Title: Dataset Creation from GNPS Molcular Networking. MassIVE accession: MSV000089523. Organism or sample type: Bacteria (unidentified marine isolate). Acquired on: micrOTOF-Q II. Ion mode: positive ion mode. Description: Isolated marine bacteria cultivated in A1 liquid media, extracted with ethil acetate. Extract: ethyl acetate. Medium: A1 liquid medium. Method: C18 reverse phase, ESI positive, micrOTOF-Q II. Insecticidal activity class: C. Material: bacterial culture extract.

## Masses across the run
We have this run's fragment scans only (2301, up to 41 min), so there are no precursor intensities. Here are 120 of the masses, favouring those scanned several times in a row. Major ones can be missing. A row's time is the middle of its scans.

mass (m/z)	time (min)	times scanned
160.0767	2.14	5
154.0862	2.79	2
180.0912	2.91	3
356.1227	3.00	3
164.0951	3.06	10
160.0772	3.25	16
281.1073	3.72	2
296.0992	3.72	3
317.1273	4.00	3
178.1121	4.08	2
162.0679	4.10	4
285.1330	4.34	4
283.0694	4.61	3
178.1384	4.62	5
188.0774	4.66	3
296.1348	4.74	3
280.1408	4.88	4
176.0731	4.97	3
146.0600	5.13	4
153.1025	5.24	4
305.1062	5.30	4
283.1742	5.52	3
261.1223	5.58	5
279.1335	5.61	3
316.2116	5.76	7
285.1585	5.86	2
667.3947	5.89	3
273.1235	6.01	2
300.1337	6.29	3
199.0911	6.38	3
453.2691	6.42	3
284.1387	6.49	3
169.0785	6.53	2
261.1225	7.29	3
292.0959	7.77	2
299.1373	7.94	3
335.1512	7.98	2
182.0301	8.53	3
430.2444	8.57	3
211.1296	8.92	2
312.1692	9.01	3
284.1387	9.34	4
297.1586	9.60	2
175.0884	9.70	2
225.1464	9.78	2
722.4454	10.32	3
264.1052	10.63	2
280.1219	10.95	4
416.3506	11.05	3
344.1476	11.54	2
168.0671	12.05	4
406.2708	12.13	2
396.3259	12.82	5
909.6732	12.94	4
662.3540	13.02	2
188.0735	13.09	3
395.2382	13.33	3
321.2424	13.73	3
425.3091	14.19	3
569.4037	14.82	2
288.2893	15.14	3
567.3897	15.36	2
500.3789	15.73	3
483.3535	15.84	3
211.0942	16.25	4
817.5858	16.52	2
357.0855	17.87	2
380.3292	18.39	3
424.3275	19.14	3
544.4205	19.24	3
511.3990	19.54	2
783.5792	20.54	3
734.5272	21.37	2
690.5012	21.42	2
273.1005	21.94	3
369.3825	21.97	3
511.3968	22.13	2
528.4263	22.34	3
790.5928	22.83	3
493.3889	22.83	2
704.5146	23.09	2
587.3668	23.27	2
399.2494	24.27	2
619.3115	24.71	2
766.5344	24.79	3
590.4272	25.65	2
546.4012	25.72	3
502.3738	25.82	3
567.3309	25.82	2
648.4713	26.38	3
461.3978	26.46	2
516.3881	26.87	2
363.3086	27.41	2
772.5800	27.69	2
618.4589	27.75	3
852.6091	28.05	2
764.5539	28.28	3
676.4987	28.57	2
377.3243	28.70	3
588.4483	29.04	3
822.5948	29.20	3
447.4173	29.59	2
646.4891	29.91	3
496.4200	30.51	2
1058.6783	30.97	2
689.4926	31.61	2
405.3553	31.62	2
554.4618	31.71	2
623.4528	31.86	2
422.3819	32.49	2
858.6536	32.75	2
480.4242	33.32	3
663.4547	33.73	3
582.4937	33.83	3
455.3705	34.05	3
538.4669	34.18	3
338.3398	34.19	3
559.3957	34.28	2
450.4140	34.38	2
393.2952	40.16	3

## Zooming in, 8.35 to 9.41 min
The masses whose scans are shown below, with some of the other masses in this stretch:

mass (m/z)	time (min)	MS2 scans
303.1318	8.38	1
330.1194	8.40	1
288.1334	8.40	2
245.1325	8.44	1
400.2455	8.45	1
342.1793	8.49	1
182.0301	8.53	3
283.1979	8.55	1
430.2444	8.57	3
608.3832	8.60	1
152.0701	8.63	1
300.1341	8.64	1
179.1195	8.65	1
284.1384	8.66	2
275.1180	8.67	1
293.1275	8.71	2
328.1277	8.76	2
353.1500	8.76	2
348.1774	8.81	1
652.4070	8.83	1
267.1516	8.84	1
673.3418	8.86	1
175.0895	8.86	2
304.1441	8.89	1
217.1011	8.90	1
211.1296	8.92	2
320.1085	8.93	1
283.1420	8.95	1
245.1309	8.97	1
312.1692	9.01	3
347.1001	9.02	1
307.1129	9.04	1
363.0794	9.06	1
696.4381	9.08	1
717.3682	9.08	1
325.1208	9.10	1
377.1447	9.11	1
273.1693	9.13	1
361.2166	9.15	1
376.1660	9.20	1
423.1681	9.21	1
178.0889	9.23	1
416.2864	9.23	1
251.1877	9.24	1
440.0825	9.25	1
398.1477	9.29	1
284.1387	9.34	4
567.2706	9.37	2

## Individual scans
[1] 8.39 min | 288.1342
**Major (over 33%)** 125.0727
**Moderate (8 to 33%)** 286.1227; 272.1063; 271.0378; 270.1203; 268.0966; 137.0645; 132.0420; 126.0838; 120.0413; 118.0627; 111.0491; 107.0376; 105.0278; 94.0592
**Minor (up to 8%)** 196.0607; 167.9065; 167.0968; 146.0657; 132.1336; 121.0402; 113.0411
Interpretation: Ion formula probably C15H18N3O3+. This scan alone may not settle the call. Much of the strong signal is not assigned to this ion.

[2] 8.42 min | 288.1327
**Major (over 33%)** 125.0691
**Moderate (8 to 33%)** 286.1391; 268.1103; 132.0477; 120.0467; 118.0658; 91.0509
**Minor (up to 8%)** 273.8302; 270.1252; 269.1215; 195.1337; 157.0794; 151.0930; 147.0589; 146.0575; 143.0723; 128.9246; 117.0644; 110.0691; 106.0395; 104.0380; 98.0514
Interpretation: Ion formula probably C15H18N3O3+. This scan alone may not settle the call.
Assigned peaks: 270.1252 = C15H16N3O2+ (loss of H2O) | 146.0575 = C9H8NO+ | 125.0691 = C6H9N2O+ | 118.0658 = C8H8N+ | 117.0644 = C4H9N2O2+ | 110.0691 = C5H8N3+ | 106.0395 = C5H4N3+ | 91.0509 = C2H7N2O2+

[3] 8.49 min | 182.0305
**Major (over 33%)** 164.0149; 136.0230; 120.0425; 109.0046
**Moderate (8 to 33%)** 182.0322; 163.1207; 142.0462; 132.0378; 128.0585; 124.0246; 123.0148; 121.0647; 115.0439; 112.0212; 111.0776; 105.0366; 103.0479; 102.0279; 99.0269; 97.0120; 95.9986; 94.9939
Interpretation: Mass differences fit CH2O2 to 136.0230. Small ions: 103.0479 C3H7N2O2+.

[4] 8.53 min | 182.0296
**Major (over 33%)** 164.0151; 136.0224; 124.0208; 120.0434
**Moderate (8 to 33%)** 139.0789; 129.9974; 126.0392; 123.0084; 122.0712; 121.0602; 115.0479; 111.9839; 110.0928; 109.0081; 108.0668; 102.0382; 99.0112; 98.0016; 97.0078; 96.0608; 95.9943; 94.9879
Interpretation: Mass differences fit CH2O2 to 136.0224. Small ions: 115.0479 C4H7N2O2+.

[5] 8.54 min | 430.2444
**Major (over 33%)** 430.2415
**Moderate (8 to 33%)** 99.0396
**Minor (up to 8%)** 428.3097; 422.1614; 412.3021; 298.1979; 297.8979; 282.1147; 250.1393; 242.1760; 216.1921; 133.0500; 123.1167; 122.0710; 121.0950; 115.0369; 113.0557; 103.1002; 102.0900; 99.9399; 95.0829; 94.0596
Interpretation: Mass differences fit C5H8O4 to 298.1979. Small ions: 123.1167 C9H15+, 121.0950 C4H13N2O2+.

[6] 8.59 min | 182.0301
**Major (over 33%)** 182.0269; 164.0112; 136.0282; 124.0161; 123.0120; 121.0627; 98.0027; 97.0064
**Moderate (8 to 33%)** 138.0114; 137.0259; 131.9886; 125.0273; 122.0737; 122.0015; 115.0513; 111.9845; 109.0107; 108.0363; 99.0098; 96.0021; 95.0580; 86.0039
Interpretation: Unassigned.

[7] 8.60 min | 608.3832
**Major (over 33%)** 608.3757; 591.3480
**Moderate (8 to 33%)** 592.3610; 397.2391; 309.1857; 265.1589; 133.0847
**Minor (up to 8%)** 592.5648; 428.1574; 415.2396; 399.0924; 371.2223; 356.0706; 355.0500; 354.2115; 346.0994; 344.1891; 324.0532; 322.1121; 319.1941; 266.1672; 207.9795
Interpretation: Ion formula probably C26H58NO14+.

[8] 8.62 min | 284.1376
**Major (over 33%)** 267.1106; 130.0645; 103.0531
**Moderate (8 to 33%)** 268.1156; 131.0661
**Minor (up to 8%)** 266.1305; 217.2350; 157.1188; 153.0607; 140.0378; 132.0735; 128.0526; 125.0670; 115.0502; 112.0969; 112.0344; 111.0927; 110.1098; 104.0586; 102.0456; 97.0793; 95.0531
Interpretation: Tentatively cyclo(L-Trp-L-Pro), O=C1NC(Cc2c[nH]c3ccccc23)C(=O)N2CCCC12 or a related isomer (C16H17N3O2, [M+H]+).
Assigned peaks: 267.1106 = C16H15N2O2+ (loss of NH3) | 130.0645 = C9H8N+ | 111.0927 = C6H11N2+ | 103.0531 = C8H7+
Possible structures for C16H17N3O2 [M+H]+ (probability): cyclo(L-Trp-L-Pro), O=C1NC(Cc2c[nH]c3ccccc23)C(=O)N2CCCC12: 0.38 | other: 0.62

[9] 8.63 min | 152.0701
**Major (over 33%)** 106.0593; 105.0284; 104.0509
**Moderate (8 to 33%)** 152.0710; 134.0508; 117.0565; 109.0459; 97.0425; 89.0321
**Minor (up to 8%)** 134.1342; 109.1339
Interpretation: The ion is C8H10NO2+. This scan alone may not settle the call. Much of the strong signal is not assigned to this ion.

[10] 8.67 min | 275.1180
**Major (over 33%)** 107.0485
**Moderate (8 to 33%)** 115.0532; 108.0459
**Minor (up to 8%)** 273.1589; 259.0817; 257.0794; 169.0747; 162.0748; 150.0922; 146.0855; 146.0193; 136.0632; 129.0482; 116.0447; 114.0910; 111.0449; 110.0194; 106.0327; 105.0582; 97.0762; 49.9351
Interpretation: The ion is C18H15N2O+. This ion alone may not settle the call.
Assigned peaks: 115.0532 = C9H7+ | 107.0485 = C7H7O+

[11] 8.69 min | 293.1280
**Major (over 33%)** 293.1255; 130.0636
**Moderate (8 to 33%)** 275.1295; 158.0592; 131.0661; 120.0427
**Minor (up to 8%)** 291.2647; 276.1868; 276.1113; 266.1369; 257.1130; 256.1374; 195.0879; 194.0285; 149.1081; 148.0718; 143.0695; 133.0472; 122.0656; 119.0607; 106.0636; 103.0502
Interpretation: Ion C18H17N2O2+, likely [M+H]+ of C18H16N2O2; structure open. This scan alone may not settle the call.
Assigned peaks: 293.1255 = C18H17N2O2+ precursor | 158.0592 = C10H8NO+ | 130.0636 = C9H8N+ | 120.0427 = C7H6NO+ | 119.0607 = C7H7N2+ | 106.0636 = C7H8N+ | 103.0502 = C3H7N2O2+

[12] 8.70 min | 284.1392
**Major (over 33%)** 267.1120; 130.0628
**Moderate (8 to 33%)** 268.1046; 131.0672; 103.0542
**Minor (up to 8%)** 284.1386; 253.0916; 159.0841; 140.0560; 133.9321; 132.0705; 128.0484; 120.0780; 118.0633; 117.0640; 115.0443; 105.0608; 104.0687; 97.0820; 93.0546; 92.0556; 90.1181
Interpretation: The ion is C16H18N3O2+.
Assigned peaks: 284.1386 = C16H18N3O2+ precursor | 268.1046 = C15H14N3O2+ (loss of CH4) | 267.1120 = C16H15N2O2+ (loss of NH3) | 130.0628 = C9H8N+ | 103.0542 = C8H7+

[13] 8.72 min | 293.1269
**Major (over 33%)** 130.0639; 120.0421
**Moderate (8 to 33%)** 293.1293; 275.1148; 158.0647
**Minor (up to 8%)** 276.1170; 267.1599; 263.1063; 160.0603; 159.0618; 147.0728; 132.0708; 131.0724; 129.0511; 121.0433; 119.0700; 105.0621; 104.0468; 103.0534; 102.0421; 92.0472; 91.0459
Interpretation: Ion C18H17N2O2+, likely [M+H]+ of C18H16N2O2; structure open.
Assigned peaks: 293.1293 = C18H17N2O2+ precursor | 275.1148 = C18H15N2O+ (loss of H2O) | 130.0639 = C9H8N+ | 120.0421 = C7H6NO+ | 103.0534 = C8H7+ | 92.0472 = C6H6N+

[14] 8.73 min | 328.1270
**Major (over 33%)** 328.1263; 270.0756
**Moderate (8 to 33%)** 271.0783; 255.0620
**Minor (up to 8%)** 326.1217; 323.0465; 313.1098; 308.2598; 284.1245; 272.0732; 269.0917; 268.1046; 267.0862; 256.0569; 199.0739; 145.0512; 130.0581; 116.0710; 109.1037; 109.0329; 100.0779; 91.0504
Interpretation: Tentative formulas, best first: C17H18N3O4+ 0.23.

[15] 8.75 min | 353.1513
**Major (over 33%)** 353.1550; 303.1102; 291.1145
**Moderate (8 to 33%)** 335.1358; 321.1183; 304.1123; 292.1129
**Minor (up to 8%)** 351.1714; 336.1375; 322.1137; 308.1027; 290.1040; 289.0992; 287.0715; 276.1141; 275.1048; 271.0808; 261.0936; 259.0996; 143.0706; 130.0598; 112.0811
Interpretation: Ion C20H21N2O4+, likely [M+H]+ of C20H20N2O4; structure open.
Assigned peaks: 335.1358 = C20H19N2O3+ (loss of H2O) | 321.1183 = C19H17N2O3+ (loss of CH4O) | 303.1102 = C19H15N2O2+ | 291.1145 = C18H15N2O2+ (loss of C2H6O2) | 289.0992 = C18H13N2O2+ | 143.0706 = C7H11O3+

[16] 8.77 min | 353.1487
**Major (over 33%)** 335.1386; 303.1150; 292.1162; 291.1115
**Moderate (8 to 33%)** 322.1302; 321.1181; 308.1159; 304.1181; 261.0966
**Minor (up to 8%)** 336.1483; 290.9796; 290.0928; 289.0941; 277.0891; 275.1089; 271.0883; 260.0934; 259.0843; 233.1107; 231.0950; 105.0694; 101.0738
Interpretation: Ion C20H21N2O4+, likely [M+H]+ of C20H20N2O4; structure open.
Assigned peaks: 335.1386 = C20H19N2O3+ (loss of H2O) | 321.1181 = C19H17N2O3+ (loss of CH4O) | 291.1115 = C18H15N2O2+ (loss of C2H6O2) | 289.0941 = C18H13N2O2+ | 271.0883 = C18H11N2O+ | 259.0843 = C17H11N2O+ | 105.0694 = C8H9+

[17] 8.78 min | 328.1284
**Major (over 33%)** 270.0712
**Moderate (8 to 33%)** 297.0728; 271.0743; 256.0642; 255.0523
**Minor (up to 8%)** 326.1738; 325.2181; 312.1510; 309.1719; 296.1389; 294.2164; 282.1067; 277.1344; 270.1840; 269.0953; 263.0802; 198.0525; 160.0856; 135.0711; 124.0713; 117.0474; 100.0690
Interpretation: Ion formula probably C20H19NNaO2+. This ion alone may not settle the call. Much of the strong signal is not assigned to this ion.

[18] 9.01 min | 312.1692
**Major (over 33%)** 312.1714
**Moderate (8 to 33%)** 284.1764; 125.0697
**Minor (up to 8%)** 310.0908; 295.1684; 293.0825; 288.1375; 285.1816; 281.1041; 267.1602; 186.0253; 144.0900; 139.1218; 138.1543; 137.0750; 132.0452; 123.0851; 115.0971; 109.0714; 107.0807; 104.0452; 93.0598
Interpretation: Tentative formulas, best first: C18H22N3O2+ 0.10.

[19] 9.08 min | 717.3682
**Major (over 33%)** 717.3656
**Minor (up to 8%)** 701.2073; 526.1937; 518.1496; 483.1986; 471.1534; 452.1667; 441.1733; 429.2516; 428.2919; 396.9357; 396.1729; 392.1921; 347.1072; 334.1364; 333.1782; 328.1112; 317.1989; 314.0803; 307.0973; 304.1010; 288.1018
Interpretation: No confident match or formula.

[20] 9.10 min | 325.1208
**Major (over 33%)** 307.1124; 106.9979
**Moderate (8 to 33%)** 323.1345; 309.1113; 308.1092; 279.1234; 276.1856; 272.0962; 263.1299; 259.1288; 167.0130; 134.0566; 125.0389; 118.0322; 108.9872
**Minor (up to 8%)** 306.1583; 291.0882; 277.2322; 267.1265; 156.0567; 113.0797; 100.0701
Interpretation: Tentative formulas, best first: C15H21N2O4S+ 0.14.

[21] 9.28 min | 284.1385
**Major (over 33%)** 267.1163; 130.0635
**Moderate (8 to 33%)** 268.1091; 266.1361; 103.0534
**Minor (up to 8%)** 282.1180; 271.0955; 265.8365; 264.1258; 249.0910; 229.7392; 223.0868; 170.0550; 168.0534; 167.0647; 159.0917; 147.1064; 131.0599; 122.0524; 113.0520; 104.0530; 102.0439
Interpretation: Ion formula probably C16H18N3O2+. This scan alone may not settle the call.

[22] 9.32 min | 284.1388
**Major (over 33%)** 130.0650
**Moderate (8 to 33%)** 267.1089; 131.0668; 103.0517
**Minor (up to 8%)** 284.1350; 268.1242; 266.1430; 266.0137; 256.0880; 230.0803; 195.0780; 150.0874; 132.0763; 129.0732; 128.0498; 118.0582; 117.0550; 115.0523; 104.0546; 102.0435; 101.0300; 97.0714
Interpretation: Tentatively cyclo(L-Trp-L-Pro), O=C1NC(Cc2c[nH]c3ccccc23)C(=O)N2CCCC12 or a related isomer (C16H17N3O2, [M+H]+).
Assigned peaks: 284.1350 = C16H18N3O2+ precursor | 267.1089 = C16H15N2O2+ (loss of NH3) | 130.0650 = C9H8N+ | 128.0498 = C9H6N+ | 115.0523 = C9H7+
Possible structures for C16H17N3O2 [M+H]+ (probability): cyclo(L-Trp-L-Pro), O=C1NC(Cc2c[nH]c3ccccc23)C(=O)N2CCCC12: 0.39 | other: 0.61

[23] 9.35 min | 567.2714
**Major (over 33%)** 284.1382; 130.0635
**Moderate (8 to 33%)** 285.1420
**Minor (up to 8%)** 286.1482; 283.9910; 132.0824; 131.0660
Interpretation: Appears at about the same time as scan 22, and the two masses fit one molecule, C16H17N3O2, as [M+H]+ there and [2M+H]+ here. That would make the ion C32H35N6O4+.
Assigned peaks: 284.1382 = C16H18N3O2+ | 130.0635 = C9H8N+

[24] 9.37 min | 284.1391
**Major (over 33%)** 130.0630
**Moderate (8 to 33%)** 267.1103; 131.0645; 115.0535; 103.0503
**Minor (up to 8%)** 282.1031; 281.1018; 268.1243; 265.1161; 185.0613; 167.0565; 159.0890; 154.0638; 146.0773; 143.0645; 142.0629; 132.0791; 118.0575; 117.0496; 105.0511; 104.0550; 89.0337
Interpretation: Formula C16H17N3O2, ion [M+H]+. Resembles cyclo(L-Trp-L-Pro) (O=C1NC(Cc2c[nH]c3ccccc23)C(=O)N2CCCC12) but not peak for peak; possibly an isomer.
Assigned peaks: 142.0629 = C10H8N+ | 132.0791 = C9H10N+ | 130.0630 = C9H8N+ | 103.0503 = C3H7N2O2+

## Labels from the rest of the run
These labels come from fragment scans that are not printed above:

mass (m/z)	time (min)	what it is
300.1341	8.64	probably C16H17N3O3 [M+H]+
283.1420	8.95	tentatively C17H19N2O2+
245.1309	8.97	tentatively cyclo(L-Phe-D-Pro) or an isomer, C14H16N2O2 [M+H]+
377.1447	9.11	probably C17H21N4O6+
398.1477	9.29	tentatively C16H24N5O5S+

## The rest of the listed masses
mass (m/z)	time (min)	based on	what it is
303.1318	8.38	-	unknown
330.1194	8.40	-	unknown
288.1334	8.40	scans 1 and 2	tentatively C15H18N3O3+ (the spectrum may be mixed)
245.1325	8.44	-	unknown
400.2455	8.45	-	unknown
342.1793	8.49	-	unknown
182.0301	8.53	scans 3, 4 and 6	unknown
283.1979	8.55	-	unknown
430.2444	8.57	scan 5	unknown
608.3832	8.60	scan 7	tentatively C26H58NO14+
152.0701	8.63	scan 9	probably C8H10NO2+ (the spectrum may be mixed)
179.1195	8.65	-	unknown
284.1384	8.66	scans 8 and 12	tentatively cyclo(L-Trp-L-Pro) or an isomer, C16H17N3O2 [M+H]+
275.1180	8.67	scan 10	probably C18H15N2O+
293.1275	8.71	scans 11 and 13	probably C18H16N2O2 [M+H]+
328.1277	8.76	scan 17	tentatively C20H19NNaO2+ (the spectrum may be mixed)
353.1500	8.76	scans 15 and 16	probably C20H20N2O4 [M+H]+
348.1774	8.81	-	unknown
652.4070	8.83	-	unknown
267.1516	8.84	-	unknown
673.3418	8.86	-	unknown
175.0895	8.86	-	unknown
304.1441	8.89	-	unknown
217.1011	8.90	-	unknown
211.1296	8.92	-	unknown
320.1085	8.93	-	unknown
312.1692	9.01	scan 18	unknown
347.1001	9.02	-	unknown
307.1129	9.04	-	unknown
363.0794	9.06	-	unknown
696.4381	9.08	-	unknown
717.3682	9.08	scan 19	unknown
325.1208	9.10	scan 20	unknown
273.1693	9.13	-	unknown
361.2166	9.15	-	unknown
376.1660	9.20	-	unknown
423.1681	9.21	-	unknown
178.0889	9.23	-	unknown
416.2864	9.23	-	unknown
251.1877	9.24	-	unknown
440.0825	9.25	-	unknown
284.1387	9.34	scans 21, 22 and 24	tentatively cyclo(L-Trp-L-Pro) or an isomer, C16H17N3O2 [M+H]+
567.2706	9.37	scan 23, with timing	probably [2M+H]+ of the molecule that gives 284.1387 (tentatively cyclo(L-Trp-L-Pro) or an isomer)

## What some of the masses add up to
- At 9.34 min, 2 masses probably come from one molecule, tentatively cyclo(L-Trp-L-Pro) or an isomer (C16H17N3O2): 284.1387 [M+H]+ and 567.2706 [2M+H]+.